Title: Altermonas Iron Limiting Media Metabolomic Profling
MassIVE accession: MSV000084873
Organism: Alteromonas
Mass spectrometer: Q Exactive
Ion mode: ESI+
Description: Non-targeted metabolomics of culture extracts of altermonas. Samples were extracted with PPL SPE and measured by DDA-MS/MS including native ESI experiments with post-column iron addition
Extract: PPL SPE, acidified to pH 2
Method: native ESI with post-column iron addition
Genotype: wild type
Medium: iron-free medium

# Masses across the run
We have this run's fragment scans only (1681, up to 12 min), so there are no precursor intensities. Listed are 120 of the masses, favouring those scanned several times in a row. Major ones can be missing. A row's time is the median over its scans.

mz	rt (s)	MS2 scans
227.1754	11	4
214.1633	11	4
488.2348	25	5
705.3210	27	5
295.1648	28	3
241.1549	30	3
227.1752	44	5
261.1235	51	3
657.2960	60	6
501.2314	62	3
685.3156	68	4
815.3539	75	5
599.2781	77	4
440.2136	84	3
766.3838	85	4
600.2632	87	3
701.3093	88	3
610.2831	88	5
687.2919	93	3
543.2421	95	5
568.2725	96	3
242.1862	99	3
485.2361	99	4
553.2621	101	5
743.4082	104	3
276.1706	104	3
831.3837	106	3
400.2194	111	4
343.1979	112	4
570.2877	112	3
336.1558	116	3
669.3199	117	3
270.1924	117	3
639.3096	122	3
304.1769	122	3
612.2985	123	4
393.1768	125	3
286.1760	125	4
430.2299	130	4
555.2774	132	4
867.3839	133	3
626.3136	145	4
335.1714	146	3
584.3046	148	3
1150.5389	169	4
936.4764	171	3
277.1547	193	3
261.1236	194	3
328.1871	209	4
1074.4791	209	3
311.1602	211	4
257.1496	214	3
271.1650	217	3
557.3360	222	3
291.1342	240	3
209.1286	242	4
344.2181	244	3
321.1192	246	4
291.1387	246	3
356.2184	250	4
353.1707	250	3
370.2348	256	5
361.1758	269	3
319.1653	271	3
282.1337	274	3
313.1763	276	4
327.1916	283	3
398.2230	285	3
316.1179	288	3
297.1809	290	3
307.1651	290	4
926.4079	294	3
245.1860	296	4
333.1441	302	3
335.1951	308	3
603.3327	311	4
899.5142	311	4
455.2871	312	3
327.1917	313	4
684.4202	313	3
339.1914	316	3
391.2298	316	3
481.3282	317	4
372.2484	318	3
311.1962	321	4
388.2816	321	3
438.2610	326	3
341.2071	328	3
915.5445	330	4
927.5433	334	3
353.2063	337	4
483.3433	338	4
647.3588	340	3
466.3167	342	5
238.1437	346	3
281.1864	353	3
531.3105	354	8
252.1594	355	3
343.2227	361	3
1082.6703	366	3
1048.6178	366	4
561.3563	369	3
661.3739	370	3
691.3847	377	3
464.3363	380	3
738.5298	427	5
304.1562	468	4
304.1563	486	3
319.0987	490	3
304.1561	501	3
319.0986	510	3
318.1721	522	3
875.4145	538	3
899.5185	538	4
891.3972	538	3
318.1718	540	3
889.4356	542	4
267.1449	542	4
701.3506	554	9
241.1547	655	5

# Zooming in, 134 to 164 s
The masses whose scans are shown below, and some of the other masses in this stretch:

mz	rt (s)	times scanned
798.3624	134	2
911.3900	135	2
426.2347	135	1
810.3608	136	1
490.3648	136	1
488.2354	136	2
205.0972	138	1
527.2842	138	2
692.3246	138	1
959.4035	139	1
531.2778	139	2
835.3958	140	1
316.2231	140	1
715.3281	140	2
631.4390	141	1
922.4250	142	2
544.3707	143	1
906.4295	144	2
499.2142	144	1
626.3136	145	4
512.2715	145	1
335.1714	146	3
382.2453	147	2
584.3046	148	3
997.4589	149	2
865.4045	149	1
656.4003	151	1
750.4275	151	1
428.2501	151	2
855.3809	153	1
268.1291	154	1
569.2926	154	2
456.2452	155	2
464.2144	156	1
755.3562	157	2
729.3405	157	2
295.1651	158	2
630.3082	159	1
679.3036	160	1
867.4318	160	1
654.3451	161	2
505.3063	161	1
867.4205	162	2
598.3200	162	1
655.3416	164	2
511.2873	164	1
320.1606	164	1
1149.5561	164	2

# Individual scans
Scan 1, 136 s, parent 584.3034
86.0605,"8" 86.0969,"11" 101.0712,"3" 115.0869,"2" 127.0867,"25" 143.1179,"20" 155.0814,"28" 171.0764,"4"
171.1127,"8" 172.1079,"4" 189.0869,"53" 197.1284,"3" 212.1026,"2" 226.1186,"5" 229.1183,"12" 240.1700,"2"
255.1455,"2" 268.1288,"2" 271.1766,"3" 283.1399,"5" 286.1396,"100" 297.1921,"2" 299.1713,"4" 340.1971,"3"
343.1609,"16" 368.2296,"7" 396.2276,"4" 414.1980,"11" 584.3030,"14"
Tentative composition C25H42N7O9+.
Assigned peaks: 584.3030 precursor; 414.1980 C17H28N5O7+; 396.2276 C23H30N3O3+; 343.1609 C14H23N4O6+; 229.1183 C10H17N2O4+; 226.1186 C10H16N3O3+; 189.0869 C7H13N2O4+; 172.1079 C7H14N3O2+; 171.1127 C8H15N2O2+; 155.0814 C7H11N2O2+; 143.1179 C7H15N2O+; 127.0867 C6H11N2O+; 86.0969 C5H12N+; 86.0605 C4H8NO+

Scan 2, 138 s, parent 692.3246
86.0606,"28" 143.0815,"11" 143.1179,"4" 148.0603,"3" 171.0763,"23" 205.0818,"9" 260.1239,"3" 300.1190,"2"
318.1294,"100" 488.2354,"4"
Small ions: 171.0763 C7H11N2O3+, 143.0815 C6H11N2O2+, 86.0606 C4H8NO+. No confident formula. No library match.

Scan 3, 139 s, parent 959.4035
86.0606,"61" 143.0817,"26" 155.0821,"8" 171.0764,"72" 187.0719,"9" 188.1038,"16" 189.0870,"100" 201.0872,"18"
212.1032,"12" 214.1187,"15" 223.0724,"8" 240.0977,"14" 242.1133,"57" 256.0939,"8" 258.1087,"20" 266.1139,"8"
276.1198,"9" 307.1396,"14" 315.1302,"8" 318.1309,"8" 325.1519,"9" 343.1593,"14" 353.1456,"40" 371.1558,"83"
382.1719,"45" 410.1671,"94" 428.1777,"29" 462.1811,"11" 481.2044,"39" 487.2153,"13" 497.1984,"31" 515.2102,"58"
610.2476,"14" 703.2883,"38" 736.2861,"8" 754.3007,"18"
Small ions: 171.0764 C7H11N2O3+, 143.0817 C6H11N2O2+, 86.0606 C4H8NO+. No confident formula. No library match.

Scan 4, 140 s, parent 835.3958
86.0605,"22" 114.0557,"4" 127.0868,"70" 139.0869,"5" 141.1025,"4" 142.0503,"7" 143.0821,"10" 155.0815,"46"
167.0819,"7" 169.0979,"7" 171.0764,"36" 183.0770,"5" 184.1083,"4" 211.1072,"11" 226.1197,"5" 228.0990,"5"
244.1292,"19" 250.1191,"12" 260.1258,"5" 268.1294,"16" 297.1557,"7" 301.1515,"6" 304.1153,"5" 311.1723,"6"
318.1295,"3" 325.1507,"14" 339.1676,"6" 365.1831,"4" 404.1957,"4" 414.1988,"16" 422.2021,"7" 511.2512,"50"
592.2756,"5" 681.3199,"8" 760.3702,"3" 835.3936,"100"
C36H55N10O13+; most likely C36H54N10O13 as [M+H]+. No structure assigned.
Structure candidates for C36H54N10O13 [M+H]+, most likely first: CC(NC(=O)C1CCCN1C(=O)CNC(=O)C1CC(O)CN1C(=O)C1CCCN1C(=O)CNC(=O)C1CC(O)CN1C(=O)C1CCCN1C(=O)CN)C(=O)NCC(=O)O (in silico) (18%); none of these (82%)
Assigned peaks: 835.3936 precursor; 260.1258 C11H14N7O+; 250.1191 C12H16N3O3+; 226.1197 C10H16N3O3+; 211.1072 C10H15N2O3+; 184.1083 C8H14N3O2+; 183.0770 C8H11N2O3+; 171.0764 C7H11N2O3+; 169.0979 C8H13N2O2+; 167.0819 C8H11N2O2+; 155.0815 C7H11N2O2+; 143.0821 C6H11N2O2+; 142.0503 C6H8NO3+; 141.1025 C7H13N2O+; 139.0869 C7H11N2O+; 127.0868 C6H11N2O+; 114.0557 C5H8NO2+; 86.0605 C4H8NO+

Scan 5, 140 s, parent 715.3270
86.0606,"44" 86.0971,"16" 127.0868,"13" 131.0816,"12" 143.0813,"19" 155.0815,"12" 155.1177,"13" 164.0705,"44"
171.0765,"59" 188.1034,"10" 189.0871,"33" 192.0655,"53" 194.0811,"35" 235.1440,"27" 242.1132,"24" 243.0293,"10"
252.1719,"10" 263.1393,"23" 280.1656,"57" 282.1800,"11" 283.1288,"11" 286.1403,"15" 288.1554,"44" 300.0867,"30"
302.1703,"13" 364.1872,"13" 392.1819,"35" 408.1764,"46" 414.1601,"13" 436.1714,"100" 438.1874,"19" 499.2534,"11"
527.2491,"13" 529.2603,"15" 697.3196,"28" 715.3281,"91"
Small ions: 171.0765 C7H11N2O3+, 143.0813 C6H11N2O2+, 131.0816 C5H11N2O2+, 127.0868 C6H11N2O+, 86.0971 C5H12N+, 86.0606 C4H8NO+. No confident formula. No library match.

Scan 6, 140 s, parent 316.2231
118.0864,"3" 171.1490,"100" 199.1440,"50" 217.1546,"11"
Tentatively CC(C)C(N)C(=O)NC(C(=O)NC(C(=O)O)C(C)C)C(C)C or a related isomer (C15H29N3O4, [M+H]+).
Structure candidates for C15H29N3O4 [M+H]+, most likely first: CC(C)C(N)C(=O)NC(C(=O)NC(C(=O)O)C(C)C)C(C)C (44%); none of these (56%)
Assigned peaks: 217.1546 C10H21N2O3+ (loss of C5H9NO); 199.1440 C10H19N2O2+; 171.1490 C9H19N2O+

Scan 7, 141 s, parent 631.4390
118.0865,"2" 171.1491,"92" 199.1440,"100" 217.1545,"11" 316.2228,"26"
Comes out with scan 6, and the two masses fit one molecule, C15H29N3O4, as [M+H]+ there and [2M+H]+ here. Tentatively CC(C)C(N)C(=O)NC(C(=O)NC(C(=O)O)C(C)C)C(C)C or a related isomer (C15H29N3O4, [2M+H]+). Another ion of the same compound would help confirm this.
Assigned peaks: 316.2228 C15H30N3O4+; 217.1545 C10H21N2O3+; 199.1440 C10H19N2O2+; 171.1491 C9H19N2O+

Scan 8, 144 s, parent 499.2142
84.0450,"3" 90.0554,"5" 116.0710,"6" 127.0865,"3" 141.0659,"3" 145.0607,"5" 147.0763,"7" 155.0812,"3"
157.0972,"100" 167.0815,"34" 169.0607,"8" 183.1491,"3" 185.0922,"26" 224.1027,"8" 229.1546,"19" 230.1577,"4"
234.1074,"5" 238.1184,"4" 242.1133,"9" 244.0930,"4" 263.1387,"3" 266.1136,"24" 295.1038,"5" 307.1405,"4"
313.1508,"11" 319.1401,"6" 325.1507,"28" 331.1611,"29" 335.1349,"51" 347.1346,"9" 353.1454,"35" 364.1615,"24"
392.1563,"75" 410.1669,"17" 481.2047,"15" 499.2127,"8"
C20H31N6O9+; most likely C20H30N6O9 as [M+H]+. No structure assigned. Likely class: Polypeptides.
Structure candidates for C20H30N6O9 [M+H]+, most likely first: CC(NC(=O)CNC(=O)C(CO)NC(=O)C1CCCN1C(=O)CNC(=O)C1CCC(=O)N1)C(=O)O (in silico) (15%); none of these (85%)
Assigned peaks: 499.2127 precursor; 481.2047 C20H29N6O8+ (loss of H2O); 410.1669 C17H24N5O7+ (loss of C3H7NO2); 392.1563 C17H22N5O6+; 353.1454 C15H21N4O6+; 331.1611 C13H23N4O6+; 266.1136 C12H16N3O4+; 242.1133 C10H16N3O4+; 238.1184 C11H16N3O3+; 229.1546 C11H21N2O3+; 224.1027 C10H14N3O3+; 185.0922 C8H13N2O3+; 169.0607 C7H9N2O3+; 167.0815 C8H11N2O2+; 157.0972 C7H13N2O2+; 147.0763 C5H11N2O3+; 145.0607 C5H9N2O3+; 116.0710 C5H10NO2+; 90.0554 C3H8NO2+

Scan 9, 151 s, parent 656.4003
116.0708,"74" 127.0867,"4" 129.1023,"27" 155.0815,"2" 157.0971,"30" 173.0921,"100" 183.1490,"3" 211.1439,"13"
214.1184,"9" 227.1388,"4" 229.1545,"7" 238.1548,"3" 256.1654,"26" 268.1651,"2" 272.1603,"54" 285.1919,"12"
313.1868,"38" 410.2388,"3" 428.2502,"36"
Small ions: 173.0921 C7H13N2O3+, 116.0708 C5H10NO2+. No confident formula. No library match.

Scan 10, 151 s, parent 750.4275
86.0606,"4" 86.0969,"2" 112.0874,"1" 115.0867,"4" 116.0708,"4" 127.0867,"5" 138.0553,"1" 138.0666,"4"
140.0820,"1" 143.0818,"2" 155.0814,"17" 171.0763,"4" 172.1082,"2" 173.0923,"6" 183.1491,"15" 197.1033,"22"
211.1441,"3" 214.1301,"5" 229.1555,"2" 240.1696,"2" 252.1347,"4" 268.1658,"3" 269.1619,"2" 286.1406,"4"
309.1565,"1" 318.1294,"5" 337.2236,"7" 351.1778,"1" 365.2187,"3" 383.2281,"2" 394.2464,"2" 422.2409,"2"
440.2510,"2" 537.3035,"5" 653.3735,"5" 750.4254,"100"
C33H56N11O9+; most likely C33H55N11O9 as [M+H]+. No structure assigned. Likely class: Polypeptides.
Assigned peaks: 750.4254 precursor; 653.3735 C28H49N10O8+ (loss of C5H7NO); 537.3035 C25H41N6O7+; 269.1619 C12H21N4O3+; 268.1658 C13H22N3O3+; 252.1347 C12H18N3O3+; 229.1555 C11H21N2O3+; 214.1301 C8H16N5O2+; 211.1441 C11H19N2O2+; 197.1033 C8H13N4O2+; 183.1491 C10H19N2O+; 173.0923 C7H13N2O3+; 172.1082 C7H14N3O2+; 171.0763 C7H11N2O3+; 155.0814 C7H11N2O2+; 143.0818 C6H11N2O2+; 140.0820 C6H10N3O+; 138.0666 C6H8N3O+; 138.0553 C7H8NO2+; 127.0867 C6H11N2O+; 116.0708 C5H10NO2+; 115.0867 C5H11N2O+; 112.0874 C5H10N3+; 86.0969 C5H12N+; 86.0606 C4H8NO+

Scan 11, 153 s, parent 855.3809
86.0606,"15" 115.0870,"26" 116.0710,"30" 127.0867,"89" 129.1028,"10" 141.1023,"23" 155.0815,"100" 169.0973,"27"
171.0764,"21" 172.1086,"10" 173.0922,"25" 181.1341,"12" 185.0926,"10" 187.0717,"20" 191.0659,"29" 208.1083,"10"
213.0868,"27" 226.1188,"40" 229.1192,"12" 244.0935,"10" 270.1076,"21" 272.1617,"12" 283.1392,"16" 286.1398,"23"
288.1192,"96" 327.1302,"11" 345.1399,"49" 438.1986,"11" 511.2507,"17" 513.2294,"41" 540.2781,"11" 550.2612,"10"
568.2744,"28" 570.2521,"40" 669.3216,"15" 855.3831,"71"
Small ions: 171.0764 C7H11N2O3+, 129.1028 C6H13N2O+, 127.0867 C6H11N2O+, 116.0710 C5H10NO2+, 115.0870 C5H11N2O+, 86.0606 C4H8NO+. No confident formula. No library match.

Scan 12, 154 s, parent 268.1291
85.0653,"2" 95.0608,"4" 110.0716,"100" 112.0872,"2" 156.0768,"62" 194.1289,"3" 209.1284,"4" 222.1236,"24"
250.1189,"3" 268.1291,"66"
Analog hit: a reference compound | CCC(=O)NC(Cc1c[nH]cn1)C(=O)O | [M+H]+ | delta +56.0262 | +C3H4O. Likely C12H17N3O4, observed as [M+H]+.
Assigned peaks: 268.1291 precursor; 250.1189 C12H16N3O3+ (loss of H2O); 222.1236 C11H16N3O2+ (loss of CH2O2); 156.0768 C6H10N3O2+; 112.0872 C5H10N3+; 110.0716 C5H8N3+; 95.0608 C5H7N2+

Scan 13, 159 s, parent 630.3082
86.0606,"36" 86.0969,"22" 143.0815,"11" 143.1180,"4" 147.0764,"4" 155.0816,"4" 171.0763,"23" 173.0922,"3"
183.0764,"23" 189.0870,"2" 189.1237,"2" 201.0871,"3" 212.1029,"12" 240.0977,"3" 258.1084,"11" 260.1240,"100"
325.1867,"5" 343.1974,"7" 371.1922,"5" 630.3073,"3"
C26H44N7O11+; most likely C26H43N7O11 as [M+H]+. No structure assigned.
Assigned peaks: 630.3073 precursor; 212.1029 C9H14N3O3+; 183.0764 C8H11N2O3+; 171.0763 C7H11N2O3+; 155.0816 C7H11N2O2+; 143.1180 C7H15N2O+; 143.0815 C6H11N2O2+; 86.0969 C5H12N+; 86.0606 C4H8NO+

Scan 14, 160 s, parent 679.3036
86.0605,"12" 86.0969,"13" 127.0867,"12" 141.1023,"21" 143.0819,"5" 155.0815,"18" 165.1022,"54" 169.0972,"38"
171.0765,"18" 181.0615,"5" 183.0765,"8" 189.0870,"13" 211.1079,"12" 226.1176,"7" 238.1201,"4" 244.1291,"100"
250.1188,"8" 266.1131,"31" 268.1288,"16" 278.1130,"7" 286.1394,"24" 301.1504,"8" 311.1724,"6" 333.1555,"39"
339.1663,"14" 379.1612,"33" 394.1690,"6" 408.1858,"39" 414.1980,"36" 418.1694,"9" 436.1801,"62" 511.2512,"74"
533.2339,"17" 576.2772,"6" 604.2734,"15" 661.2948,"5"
C29H43N8O11+; most likely C29H42N8O11 as [M+H]+. No structure assigned.
Assigned peaks: 661.2948 C29H41N8O10+ (loss of H2O); 604.2734 C27H38N7O9+ (loss of C2H5NO2); 576.2772 C26H38N7O8+; 286.1394 C12H20N3O5+; 278.1130 C13H16N3O4+; 268.1288 C12H18N3O4+; 266.1131 C12H16N3O4+; 250.1188 C12H16N3O3+; 244.1291 C10H18N3O4+; 211.1079 C10H15N2O3+; 189.0870 C7H13N2O4+; 183.0765 C8H11N2O3+; 181.0615 C8H9N2O3+; 171.0765 C7H11N2O3+; 169.0972 C8H13N2O2+; 165.1022 C9H13N2O+; 155.0815 C7H11N2O2+; 143.0819 C6H11N2O2+; 141.1023 C7H13N2O+; 127.0867 C6H11N2O+; 86.0969 C5H12N+; 86.0605 C4H8NO+

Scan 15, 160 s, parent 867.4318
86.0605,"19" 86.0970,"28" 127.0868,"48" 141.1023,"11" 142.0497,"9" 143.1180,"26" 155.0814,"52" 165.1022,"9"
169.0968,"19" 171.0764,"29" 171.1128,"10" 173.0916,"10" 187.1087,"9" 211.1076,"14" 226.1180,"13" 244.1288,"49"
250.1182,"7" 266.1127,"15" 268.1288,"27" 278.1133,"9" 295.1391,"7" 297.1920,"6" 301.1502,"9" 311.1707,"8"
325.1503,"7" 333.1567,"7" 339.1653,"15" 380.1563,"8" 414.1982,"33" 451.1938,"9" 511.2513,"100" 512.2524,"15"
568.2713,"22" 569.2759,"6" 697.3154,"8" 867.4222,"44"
Small ions: 173.0916 C7H13N2O3+, 171.0764 C7H11N2O3+, 142.0497 C6H8NO3+, 127.0868 C6H11N2O+, 86.0970 C5H12N+, 86.0605 C4H8NO+. No confident formula. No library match.

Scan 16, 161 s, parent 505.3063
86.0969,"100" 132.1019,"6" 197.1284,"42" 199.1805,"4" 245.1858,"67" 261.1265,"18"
Candidate ion formulas, none certain: C31H41N2O4+ 0.54. The first would be C31H40N2O4 as [M+H]+. Under C31H41N2O4+: fragment formulas: 261.1265 C19H17O+, 245.1858 C12H25N2O3+, 199.1805 C11H23N2O+, 197.1284 C10H17N2O2+, 132.1019 C6H14NO2+, 86.0969 C5H12N+. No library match.

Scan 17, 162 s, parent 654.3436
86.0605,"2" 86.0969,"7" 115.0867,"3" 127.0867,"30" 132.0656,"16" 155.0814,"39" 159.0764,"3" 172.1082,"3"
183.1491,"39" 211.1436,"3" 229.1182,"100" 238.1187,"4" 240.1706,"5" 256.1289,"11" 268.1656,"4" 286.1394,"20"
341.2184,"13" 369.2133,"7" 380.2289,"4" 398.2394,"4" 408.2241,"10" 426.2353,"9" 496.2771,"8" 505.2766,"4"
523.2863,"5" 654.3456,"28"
C29H48N7O10+; most likely C29H47N7O10 as [M+H]+. No structure assigned.
Assigned peaks: 654.3456 precursor; 523.2863 C24H39N6O7+; 496.2771 C23H38N5O7+; 286.1394 C12H20N3O5+; 256.1289 C11H18N3O4+; 240.1706 C12H22N3O2+; 238.1187 C11H16N3O3+; 229.1182 C10H17N2O4+; 183.1491 C10H19N2O+; 155.0814 C7H11N2O2+; 132.0656 C5H10NO3+; 127.0867 C6H11N2O+; 86.0969 C5H12N+

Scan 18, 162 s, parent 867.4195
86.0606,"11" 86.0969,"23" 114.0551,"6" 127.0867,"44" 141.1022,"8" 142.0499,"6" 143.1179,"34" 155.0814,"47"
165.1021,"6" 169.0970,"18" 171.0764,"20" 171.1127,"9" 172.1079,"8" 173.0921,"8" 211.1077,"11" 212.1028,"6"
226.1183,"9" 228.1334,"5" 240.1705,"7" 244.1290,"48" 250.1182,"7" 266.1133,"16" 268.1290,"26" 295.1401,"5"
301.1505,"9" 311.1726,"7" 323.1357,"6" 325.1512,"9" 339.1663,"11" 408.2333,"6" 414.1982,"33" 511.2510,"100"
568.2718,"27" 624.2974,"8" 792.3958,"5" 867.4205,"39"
Small ions: 173.0921 C7H13N2O3+, 172.1079 C7H14N3O2+, 171.0764 C7H11N2O3+, 142.0499 C6H8NO3+, 114.0551 C5H8NO2+, 86.0969 C5H12N+, 86.0606 C4H8NO+. No confident formula. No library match.

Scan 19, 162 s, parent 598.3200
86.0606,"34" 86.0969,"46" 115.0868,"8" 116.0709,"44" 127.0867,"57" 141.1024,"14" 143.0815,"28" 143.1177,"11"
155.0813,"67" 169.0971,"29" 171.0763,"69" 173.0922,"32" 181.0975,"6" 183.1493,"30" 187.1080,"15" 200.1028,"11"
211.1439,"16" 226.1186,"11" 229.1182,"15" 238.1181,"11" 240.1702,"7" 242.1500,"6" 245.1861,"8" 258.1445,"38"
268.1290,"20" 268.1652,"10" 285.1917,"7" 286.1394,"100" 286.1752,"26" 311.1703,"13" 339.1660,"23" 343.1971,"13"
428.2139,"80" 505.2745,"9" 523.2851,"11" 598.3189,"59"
Small ions: 173.0922 C7H13N2O3+, 171.0763 C7H11N2O3+, 143.0815 C6H11N2O2+, 141.1024 C7H13N2O+, 127.0867 C6H11N2O+, 116.0709 C5H10NO2+, 115.0868 C5H11N2O+, 86.0969 C5H12N+, 86.0606 C4H8NO+. No confident formula. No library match.

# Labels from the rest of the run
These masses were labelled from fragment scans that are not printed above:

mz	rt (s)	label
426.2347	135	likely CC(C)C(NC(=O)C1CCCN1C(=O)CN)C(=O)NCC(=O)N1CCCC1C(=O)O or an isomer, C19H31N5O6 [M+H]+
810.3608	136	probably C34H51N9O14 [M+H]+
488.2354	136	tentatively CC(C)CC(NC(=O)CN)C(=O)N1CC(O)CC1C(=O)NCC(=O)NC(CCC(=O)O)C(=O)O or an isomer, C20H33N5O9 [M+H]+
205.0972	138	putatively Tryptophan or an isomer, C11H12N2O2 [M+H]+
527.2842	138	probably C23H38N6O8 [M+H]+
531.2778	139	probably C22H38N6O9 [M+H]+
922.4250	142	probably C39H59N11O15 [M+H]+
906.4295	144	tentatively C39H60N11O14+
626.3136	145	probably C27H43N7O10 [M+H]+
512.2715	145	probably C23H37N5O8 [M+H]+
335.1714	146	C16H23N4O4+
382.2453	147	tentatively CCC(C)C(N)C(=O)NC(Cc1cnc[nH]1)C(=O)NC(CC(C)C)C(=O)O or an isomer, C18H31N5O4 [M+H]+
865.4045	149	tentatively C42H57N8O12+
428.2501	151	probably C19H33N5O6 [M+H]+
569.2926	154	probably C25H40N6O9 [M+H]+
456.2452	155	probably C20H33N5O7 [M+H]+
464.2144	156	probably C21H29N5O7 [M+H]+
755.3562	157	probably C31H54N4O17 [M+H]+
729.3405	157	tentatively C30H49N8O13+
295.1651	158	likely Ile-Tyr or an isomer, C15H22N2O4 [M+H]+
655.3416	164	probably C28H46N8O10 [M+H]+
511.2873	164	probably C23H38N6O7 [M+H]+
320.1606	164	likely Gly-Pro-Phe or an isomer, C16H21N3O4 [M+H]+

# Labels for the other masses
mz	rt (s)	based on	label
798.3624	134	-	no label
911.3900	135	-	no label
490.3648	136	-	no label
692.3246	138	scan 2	no label
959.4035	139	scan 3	no label
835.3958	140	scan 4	probably C36H54N10O13 [M+H]+
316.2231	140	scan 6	tentatively CC(C)C(N)C(=O)NC(C(=O)NC(C(=O)O)C(C)C)C(C)C or an isomer, C15H29N3O4 [M+H]+
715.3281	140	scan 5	no label
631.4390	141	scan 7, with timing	probably [2M+H]+ of the molecule that gives 316.2231 (tentatively CC(C)C(N)C(=O)NC(C(=O)NC(C(=O)O)C(C)C)C(C)C or an isomer)
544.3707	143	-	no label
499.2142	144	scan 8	probably C20H30N6O9 [M+H]+
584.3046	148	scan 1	tentatively C25H42N7O9+
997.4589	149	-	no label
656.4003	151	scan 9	no label
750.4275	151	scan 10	probably C33H55N11O9 [M+H]+
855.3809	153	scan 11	no label
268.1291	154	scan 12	probably C12H17N3O4 [M+H]+
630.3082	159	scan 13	probably C26H43N7O11 [M+H]+
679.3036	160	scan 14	probably C29H42N8O11 [M+H]+
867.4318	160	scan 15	no label
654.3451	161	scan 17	probably C29H47N7O10 [M+H]+
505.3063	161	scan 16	no label
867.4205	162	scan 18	no label
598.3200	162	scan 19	no label
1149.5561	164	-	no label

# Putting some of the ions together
- At 140 s, 2 masses probably come from one molecule, tentatively CC(C)C(N)C(=O)NC(C(=O)NC(C(=O)O)C(C)C)C(C)C or an isomer (C15H29N3O4): 316.2231 [M+H]+ and 631.4390 [2M+H]+.